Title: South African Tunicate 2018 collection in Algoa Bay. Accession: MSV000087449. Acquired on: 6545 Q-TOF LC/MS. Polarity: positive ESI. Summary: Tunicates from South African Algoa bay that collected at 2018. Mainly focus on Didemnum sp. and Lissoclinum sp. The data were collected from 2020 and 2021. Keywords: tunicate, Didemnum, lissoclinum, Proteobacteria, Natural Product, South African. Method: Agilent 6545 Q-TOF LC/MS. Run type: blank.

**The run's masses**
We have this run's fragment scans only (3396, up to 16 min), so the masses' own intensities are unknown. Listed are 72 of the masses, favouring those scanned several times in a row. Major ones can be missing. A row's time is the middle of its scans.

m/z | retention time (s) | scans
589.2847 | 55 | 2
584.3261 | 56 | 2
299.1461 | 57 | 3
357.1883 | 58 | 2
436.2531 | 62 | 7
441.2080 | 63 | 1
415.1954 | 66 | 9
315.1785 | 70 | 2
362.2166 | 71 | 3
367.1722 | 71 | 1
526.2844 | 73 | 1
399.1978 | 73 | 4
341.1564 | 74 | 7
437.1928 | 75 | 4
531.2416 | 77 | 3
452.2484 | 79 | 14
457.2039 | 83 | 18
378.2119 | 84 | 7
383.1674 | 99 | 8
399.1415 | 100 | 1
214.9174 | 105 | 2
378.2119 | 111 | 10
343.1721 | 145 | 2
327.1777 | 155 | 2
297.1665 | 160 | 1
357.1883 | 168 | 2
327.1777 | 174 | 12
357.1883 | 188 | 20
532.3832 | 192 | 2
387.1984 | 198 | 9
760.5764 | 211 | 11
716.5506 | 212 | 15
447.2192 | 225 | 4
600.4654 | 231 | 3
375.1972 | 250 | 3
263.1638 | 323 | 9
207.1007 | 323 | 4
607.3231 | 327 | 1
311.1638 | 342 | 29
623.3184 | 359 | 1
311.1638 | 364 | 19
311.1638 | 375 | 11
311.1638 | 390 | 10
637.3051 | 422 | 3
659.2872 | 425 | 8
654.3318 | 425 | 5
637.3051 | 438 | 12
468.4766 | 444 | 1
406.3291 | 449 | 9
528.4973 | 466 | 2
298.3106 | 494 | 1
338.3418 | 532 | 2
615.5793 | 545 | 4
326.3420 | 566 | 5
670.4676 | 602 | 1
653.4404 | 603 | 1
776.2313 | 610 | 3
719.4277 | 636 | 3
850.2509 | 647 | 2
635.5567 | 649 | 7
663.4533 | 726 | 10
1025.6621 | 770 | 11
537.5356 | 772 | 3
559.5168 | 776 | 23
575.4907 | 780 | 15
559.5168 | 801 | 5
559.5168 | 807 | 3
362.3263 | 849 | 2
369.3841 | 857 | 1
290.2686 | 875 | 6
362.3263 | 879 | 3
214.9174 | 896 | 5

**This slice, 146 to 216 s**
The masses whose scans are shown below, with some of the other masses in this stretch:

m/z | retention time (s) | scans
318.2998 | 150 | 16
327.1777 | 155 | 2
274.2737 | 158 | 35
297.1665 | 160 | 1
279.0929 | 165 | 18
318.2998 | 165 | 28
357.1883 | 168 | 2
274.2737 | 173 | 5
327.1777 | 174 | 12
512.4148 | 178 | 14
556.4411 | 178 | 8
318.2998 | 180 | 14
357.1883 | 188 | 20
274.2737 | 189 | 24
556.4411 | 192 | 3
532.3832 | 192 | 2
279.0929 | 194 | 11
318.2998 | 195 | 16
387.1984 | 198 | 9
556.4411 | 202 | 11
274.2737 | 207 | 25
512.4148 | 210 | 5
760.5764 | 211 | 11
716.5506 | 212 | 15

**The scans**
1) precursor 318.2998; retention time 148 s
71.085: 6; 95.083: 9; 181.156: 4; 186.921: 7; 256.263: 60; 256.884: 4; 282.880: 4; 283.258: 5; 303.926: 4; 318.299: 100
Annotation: The ion is C18H40NO3+. (p = 0.90).
Peaks:
71.085: C5H11+
256.263: C16H34NO+ (C2H6O2 lost)
318.299: C18H40NO3+ (precursor)
Chance of each structure for C18H36O3 [M+NH4]+:
2-hydroxyoctadecanoate, CCCCCCCCCCCCCCCCC(O)C(=O)O: 0.08
10(S)-Hydroxyoctadecanoic acid, CCCCCCCCC(O)CCCCCCCCC(=O)O: 0.04
none of these: 0.88

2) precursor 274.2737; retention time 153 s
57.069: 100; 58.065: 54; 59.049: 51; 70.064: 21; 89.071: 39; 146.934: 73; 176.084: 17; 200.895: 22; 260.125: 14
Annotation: C16H36NO2+; most likely C16H35NO2 as [M+H]+. No structure assigned. (p = 0.95).
Peaks:
57.069: C4H9+
58.065: C3H8N+
59.049: C3H7O+
Chance of each structure for C16H32O2 [M+NH4]+:
Octyl octanoate, CCCCCCCCOC(=O)CCCCCCC: 0.13
none of these: 0.87

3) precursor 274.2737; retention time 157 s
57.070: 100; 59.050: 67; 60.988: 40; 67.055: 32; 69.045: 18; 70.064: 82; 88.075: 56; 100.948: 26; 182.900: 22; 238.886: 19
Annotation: C16H36NO2+; most likely C16H35NO2 as [M+H]+. No structure assigned. (p = 0.91).
Peaks:
57.070: C4H9+
59.050: C3H7O+
70.064: C4H8N+
88.075: C4H10NO+ (C12H26O lost)
Chance of each structure:
Lauryldiethanolamine, CCCCCCCCCCCCN(CCO)CCO as [M+H]+: 0.44
Palmitic acid, CCCCCCCCCCCCCCCC(=O)O as [M+NH4]+: 0.08
none of these: 0.48

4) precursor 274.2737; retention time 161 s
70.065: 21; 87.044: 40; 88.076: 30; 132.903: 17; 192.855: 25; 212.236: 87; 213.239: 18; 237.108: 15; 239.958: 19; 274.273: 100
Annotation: The ion is C16H36NO2+. (p = 0.98).
Peaks:
70.065: C4H8N+
87.044: C4H7O2+
88.076: C4H10NO+ (C12H26O lost)
212.236: C14H30N+ (C2H6O2 lost)
274.273: C16H36NO2+ (precursor)

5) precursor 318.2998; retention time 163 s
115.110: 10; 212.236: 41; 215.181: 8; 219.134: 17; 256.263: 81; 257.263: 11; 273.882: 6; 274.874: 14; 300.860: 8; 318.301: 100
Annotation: The ion is C18H40NO3+. (p = 0.91).
Peaks:
212.236: C14H30N+ (C4H10O3 lost)
256.263: C16H34NO+ (C2H6O2 lost)
318.301: C18H40NO3+ (precursor)

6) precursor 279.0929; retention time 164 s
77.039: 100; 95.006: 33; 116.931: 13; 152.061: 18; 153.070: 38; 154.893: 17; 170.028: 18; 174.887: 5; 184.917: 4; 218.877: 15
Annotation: Tentative composition C18H16OP+.

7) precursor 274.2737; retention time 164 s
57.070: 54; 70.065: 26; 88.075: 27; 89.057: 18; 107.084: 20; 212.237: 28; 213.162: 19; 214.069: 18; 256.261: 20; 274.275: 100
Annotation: [M+H]+ of C16H35NO2; a weak lead is Lauryldiethanolamine, CCCCCCCCCCCCN(CCO)CCO or something close to it.

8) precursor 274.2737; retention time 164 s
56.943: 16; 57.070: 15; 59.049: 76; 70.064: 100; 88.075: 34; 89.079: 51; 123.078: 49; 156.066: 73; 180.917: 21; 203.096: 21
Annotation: Tentative composition C16H36NO2+. Much of the strong signal is not assigned to this ion.

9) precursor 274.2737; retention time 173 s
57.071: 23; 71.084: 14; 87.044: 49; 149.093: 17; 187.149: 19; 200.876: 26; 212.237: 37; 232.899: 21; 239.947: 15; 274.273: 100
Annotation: The ion is C16H36NO2+. (p = 0.98).
Peaks:
57.071: C4H9+
87.044: C4H7O2+
212.237: C14H30N+ (C2H6O2 lost)
274.273: C16H36NO2+ (precursor)

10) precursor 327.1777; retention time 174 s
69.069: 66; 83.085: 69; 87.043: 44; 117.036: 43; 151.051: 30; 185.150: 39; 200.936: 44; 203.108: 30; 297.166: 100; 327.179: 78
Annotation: Losses from the precursor: CH2O to 297.166. Fragments with one fitting formula: 83.085 C6H11+, 69.069 C5H9+. No confident formula. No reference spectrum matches.

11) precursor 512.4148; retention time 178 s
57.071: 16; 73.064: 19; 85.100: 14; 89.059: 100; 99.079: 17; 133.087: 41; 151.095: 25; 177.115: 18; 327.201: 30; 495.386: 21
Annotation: C26H58NO8+; most likely C26H54O8 as [M+NH4]+. No structure assigned. (p = 0.82).
Peaks:
85.100: C6H13+
89.059: C4H9O2+
177.115: C11H15NO+•
327.201: C14H31O8+ (C12H27N lost)
495.386: C26H55O8+ (NH3 lost)
Chance of each structure for C26H54O8 [M+NH4]+:
Dodecylheptaglycol, CCCCCCCCCCCCOCCOCCOCCOCCOCCOCCOCCO: 0.38
CCCCCCOCCOCCOCCOCCOCCOCCOCCOCCCCCC: 0.05
CCCCCCCC(CCCC)OCCOCCOCCOCCOCCOCCOCCO: 0.03
none of these: 0.54

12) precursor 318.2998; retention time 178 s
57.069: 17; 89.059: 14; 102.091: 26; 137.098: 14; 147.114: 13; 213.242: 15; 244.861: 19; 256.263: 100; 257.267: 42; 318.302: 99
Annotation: The ion is C18H40NO3+. (p = 0.98).
Peaks:
57.069: C4H9+
102.091: C5H12NO+
256.263: C16H34NO+ (C2H6O2 lost)
318.302: C18H40NO3+ (precursor)
Chance of each structure for C18H36O3 [M+NH4]+:
2-hydroxyoctadecanoate, CCCCCCCCCCCCCCCCC(O)C(=O)O: 0.09
10(S)-Hydroxyoctadecanoic acid, CCCCCCCCC(O)CCCCCCCCC(=O)O: 0.05
none of these: 0.86

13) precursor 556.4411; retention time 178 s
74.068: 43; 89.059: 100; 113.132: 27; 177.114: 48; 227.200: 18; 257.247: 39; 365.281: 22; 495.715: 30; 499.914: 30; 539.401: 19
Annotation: The ion is C28H62NO9+. (p = 1.00). Likely class: Organooxygen compounds.
Peaks:
89.059: C4H9O2+
113.132: C8H17+
177.114: C11H15NO+•
227.200: C14H27O2+
257.247: C16H33O2+

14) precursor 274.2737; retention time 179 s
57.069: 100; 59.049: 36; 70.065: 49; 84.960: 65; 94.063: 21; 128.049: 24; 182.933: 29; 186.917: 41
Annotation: The ion is C16H36NO2+. (p = 0.99).
Peaks:
57.069: C4H9+
59.049: C3H7O+
70.065: C4H8N+

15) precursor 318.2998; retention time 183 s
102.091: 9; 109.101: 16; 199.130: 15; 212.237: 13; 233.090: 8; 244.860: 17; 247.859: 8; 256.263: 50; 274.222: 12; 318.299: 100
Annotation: The ion is C18H40NO3+. (p = 0.92).
Peaks:
102.091: C5H12NO+
109.101: C8H13+
212.237: C14H30N+ (C4H10O3 lost)
256.263: C16H34NO+ (C2H6O2 lost)
318.299: C18H40NO3+ (precursor)

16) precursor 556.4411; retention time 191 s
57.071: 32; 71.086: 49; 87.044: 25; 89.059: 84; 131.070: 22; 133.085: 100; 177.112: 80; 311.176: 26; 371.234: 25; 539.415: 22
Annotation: C28H62NO9+; most likely C28H58O9 as [M+NH4]+. No structure assigned. (p = 1.00).
Peaks:
71.086: C5H11+
87.044: C4H7O2+
89.059: C4H9O2+
131.070: C6H11O3+
133.085: C6H13O3+
177.112: C8H17O4+
539.415: C28H59O9+ (NH3 lost)
Chance of each structure for C28H58O9 [M+NH4]+:
Octaethylene glycol monododecyl ether, CCCCCCCCCCCCOCCOCCOCCOCCOCCOCCOCCOCCO: 0.50
CCCCCCOCCOCCOCCOCCOCCOCCOCCOCCOCCCCCC: 0.05
none of these: 0.45

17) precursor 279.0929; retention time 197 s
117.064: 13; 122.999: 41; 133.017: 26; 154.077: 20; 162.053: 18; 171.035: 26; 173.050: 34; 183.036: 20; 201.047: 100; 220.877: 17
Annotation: Best structure, with high confidence: Triphenylphosphine oxide, O=P(c1ccccc1)(c1ccccc1)c1ccccc1 (C18H15OP, [M+H]+). (p = 1.00).
Peaks:
122.999: C6H4OP+ (C12H12 lost)
201.047: C12H10OP+ (C6H6 lost)
Chance of each structure for C18H15OP [M+H]+:
Triphenylphosphine oxide, O=P(c1ccccc1)(c1ccccc1)c1ccccc1: 1.00
none of these: 0.00

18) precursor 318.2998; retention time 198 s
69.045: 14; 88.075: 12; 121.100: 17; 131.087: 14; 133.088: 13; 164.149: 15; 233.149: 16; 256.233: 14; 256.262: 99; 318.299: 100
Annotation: The ion is C18H40NO3+. (p = 0.93).
Peaks:
88.075: C4H10NO+
121.100: C9H13+
256.262: C16H34NO+ (C2H6O2 lost)
318.299: C18H40NO3+ (precursor)

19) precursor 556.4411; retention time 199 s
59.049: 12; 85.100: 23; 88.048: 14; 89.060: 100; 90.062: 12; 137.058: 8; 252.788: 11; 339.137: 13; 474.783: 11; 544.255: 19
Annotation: C28H62NO9+; most likely C28H58O9 as [M+NH4]+. No structure assigned. (p = 0.95).
Peaks:
59.049: C3H7O+
85.100: C6H13+
89.060: C4H9O2+
Chance of each structure for C28H58O9 [M+NH4]+:
Octaethylene glycol monododecyl ether, CCCCCCCCCCCCOCCOCCOCCOCCOCCOCCOCCOCCO: 0.45
none of these: 0.55

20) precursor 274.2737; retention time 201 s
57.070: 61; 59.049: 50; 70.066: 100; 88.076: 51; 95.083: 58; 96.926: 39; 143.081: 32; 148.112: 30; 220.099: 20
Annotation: The ion is C16H36NO2+. (p = 0.99).
Peaks:
57.070: C4H9+
59.049: C3H7O+
70.066: C4H8N+
88.076: C4H10NO+ (C12H26O lost)
Chance of each structure:
Lauryldiethanolamine, CCCCCCCCCCCCN(CCO)CCO as [M+H]+: 0.20
2-[2-ethyldecyl(2-hydroxyethyl)amino]ethanol, CCCCCCCCC(CC)CN(CCO)CCO as [M+H]+: 0.05
Palmitic acid, CCCCCCCCCCCCCCCC(=O)O as [M+NH4]+: 0.04
none of these: 0.71

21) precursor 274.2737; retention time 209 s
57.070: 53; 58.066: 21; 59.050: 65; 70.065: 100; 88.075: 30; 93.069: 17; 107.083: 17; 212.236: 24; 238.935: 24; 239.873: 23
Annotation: [M+H]+ of C16H35NO2; a weak lead is Lauryldiethanolamine, CCCCCCCCCCCCN(CCO)CCO or something close to it. (p = 0.61).
Peaks:
57.070: C4H9+
59.050: C3H7O+
70.065: C4H8N+
88.075: C4H10NO+ (C12H26O lost)
Chance of each structure:
Lauryldiethanolamine, CCCCCCCCCCCCN(CCO)CCO as [M+H]+: 0.24
3-[decyl(3-hydroxypropyl)amino]propan-1-ol, CCCCCCCCCCN(CCCO)CCCO as [M+H]+: 0.10
Palmitic acid, CCCCCCCCCCCCCCCC(=O)O as [M+NH4]+: 0.08
none of these: 0.58

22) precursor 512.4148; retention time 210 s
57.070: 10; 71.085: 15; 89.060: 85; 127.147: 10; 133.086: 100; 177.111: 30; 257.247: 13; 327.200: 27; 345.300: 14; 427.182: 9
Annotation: C26H58NO8+; most likely C26H54O8 as [M+NH4]+. No structure assigned. (p = 0.90).
Peaks:
57.070: C4H9+
71.085: C5H11+
89.060: C4H9O2+
127.147: C9H19+
133.086: C6H13O3+
177.111: C8H17O4+
257.247: C16H33O2+
327.200: C14H31O8+ (C12H27N lost)

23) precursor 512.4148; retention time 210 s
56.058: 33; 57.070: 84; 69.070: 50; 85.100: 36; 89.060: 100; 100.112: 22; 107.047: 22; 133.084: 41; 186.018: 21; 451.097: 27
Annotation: Tentative composition C26H58NO8+. (p = 0.74).
Peaks:
57.070: C4H9+
69.070: C5H9+
85.100: C6H13+
89.060: C4H9O2+

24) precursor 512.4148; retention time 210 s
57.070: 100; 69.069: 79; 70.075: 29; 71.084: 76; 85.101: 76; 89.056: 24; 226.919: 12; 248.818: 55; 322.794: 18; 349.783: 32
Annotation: The ion is C26H58NO8+. This scan alone may not settle the call.

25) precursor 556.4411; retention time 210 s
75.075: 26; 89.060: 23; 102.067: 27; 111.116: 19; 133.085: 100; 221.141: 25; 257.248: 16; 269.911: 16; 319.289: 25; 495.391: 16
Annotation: The ion is C28H62NO9+.

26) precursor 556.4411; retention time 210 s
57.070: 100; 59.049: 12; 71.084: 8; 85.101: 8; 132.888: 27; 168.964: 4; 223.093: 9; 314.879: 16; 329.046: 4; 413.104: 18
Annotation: C28H62NO9+; most likely C28H58O9 as [M+NH4]+. No structure assigned. (p = 0.80).
Peaks:
57.070: C4H9+
59.049: C3H7O+
85.101: C6H13+
Chance of each structure for C28H58O9 [M+NH4]+:
Octaethylene glycol monododecyl ether, CCCCCCCCCCCCOCCOCCOCCOCCOCCOCCOCCOCCO: 0.49
CCCCCCCCOCCOCCOCCOCCOCCOCCOCCOCCOCCCC: 0.04
none of these: 0.47

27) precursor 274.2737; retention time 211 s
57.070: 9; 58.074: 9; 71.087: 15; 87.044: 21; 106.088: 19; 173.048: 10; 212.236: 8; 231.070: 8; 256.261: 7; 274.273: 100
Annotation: The ion is C16H36NO2+.

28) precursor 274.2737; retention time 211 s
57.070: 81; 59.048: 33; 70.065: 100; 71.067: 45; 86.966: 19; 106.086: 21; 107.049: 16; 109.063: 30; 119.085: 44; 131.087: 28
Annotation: C16H36NO2+; most likely C16H35NO2 as [M+H]+. No structure assigned. (p = 0.92).
Peaks:
57.070: C4H9+
59.048: C3H7O+
70.065: C4H8N+
106.086: C4H12NO2+ (C12H24 lost)
Chance of each structure:
Lauryldiethanolamine, CCCCCCCCCCCCN(CCO)CCO as [M+H]+: 0.44
Ethyl myristate, CCCCCCCCCCCCCC(=O)OCC as [M+NH4]+: 0.05
none of these: 0.51

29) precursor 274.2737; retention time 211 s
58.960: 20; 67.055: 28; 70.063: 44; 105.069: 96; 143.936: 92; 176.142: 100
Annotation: Tentative composition C16H36NO2+. Much of the strong signal is not assigned to this ion.

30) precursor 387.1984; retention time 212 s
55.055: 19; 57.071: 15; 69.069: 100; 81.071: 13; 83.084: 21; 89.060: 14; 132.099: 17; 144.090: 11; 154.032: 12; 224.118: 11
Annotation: Fragments with one fitting formula: 89.060 C4H9O2+, 81.071 C6H9+, 69.069 C5H9+, 55.055 C4H7+. No confident formula. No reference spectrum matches.

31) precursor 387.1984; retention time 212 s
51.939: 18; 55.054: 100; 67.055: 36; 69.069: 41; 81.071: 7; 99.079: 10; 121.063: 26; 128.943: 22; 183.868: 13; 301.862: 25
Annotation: Fragments with one fitting formula: 69.069 C5H9+, 67.055 C5H7+, 55.054 C4H7+. No confident formula. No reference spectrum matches.

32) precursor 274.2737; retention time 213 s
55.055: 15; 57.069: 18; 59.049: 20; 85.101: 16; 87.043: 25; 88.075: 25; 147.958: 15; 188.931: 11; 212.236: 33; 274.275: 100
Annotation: The ion is C16H36NO2+. (p = 0.97).
Peaks:
55.055: C4H7+
57.069: C4H9+
59.049: C3H7O+
85.101: C6H13+ (C10H23NO2 lost)
88.075: C4H10NO+ (C12H26O lost)
212.236: C14H30N+ (C2H6O2 lost)
274.275: C16H36NO2+ (precursor)

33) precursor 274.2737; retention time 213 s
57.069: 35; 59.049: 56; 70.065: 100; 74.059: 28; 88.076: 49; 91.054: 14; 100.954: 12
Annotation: The ion is C16H36NO2+. (p = 0.99).
Peaks:
57.069: C4H9+
59.049: C3H7O+
70.065: C4H8N+
88.076: C4H10NO+ (C12H26O lost)
Chance of each structure:
Lauryldiethanolamine, CCCCCCCCCCCCN(CCO)CCO as [M+H]+: 0.21
2-[2-ethyldecyl(2-hydroxyethyl)amino]ethanol, CCCCCCCCC(CC)CN(CCO)CCO as [M+H]+: 0.05
Palmitic acid, CCCCCCCCCCCCCCCC(=O)O as [M+NH4]+: 0.04
none of these: 0.70

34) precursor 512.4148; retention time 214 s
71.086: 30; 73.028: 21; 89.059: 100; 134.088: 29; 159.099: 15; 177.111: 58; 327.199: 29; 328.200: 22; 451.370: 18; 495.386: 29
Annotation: C26H58NO8+; most likely C26H54O8 as [M+NH4]+. No structure assigned.

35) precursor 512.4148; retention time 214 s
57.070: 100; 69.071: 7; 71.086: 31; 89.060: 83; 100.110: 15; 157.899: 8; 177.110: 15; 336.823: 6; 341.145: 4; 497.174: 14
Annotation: [M+NH4]+ of C26H54O8; a weak lead is Dodecylheptaglycol, CCCCCCCCCCCCOCCOCCOCCOCCOCCOCCOCCO or something close to it. (p = 0.51).
Peaks:
57.070: C4H9+
71.086: C5H11+
89.060: C4H9O2+

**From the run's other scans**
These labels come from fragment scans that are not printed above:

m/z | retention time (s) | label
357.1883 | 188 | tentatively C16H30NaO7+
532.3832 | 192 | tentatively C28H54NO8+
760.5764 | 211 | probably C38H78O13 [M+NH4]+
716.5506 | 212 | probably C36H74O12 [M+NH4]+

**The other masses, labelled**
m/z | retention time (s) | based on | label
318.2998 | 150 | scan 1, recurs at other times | C18H40NO3+ (perhaps background, or a peak's tail)
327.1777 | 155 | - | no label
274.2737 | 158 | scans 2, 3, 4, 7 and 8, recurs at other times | tentatively Lauryldiethanolamine or an isomer, C16H35NO2 [M+H]+, usually a lab contaminant (perhaps background, or a peak's tail)
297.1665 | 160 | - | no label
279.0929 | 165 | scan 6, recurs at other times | tentatively C18H16OP+ (perhaps background, or a peak's tail)
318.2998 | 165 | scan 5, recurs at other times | C18H40NO3+ (perhaps background, or a peak's tail)
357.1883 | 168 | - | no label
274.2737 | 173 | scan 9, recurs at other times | C16H36NO2+ (perhaps background, or a peak's tail)
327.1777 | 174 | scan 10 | no label
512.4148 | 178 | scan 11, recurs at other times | probably C26H54O8 [M+NH4]+ (perhaps background, or a peak's tail)
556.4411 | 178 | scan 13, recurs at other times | C28H62NO9+ (perhaps background, or a peak's tail)
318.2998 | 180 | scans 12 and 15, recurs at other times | C18H40NO3+ (perhaps background, or a peak's tail)
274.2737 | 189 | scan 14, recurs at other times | C16H36NO2+ (perhaps background, or a peak's tail)
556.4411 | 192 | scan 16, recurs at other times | probably C28H58O9 [M+NH4]+ (perhaps background, or a peak's tail)
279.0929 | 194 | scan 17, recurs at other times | Triphenylphosphine oxide, C18H15OP [M+H]+, usually a lab contaminant (perhaps background, or a peak's tail)
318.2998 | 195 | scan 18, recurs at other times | C18H40NO3+ (perhaps background, or a peak's tail)
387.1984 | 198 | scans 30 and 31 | no label
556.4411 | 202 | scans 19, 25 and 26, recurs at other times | probably C28H58O9 [M+NH4]+ (perhaps background, or a peak's tail)
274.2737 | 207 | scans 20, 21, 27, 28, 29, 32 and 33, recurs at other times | tentatively Lauryldiethanolamine or an isomer, C16H35NO2 [M+H]+, usually a lab contaminant (perhaps background, or a peak's tail)
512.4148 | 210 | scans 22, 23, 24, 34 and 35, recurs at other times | tentatively Dodecylheptaglycol or an isomer, C26H54O8 [M+NH4]+, usually a lab contaminant (perhaps background, or a peak's tail)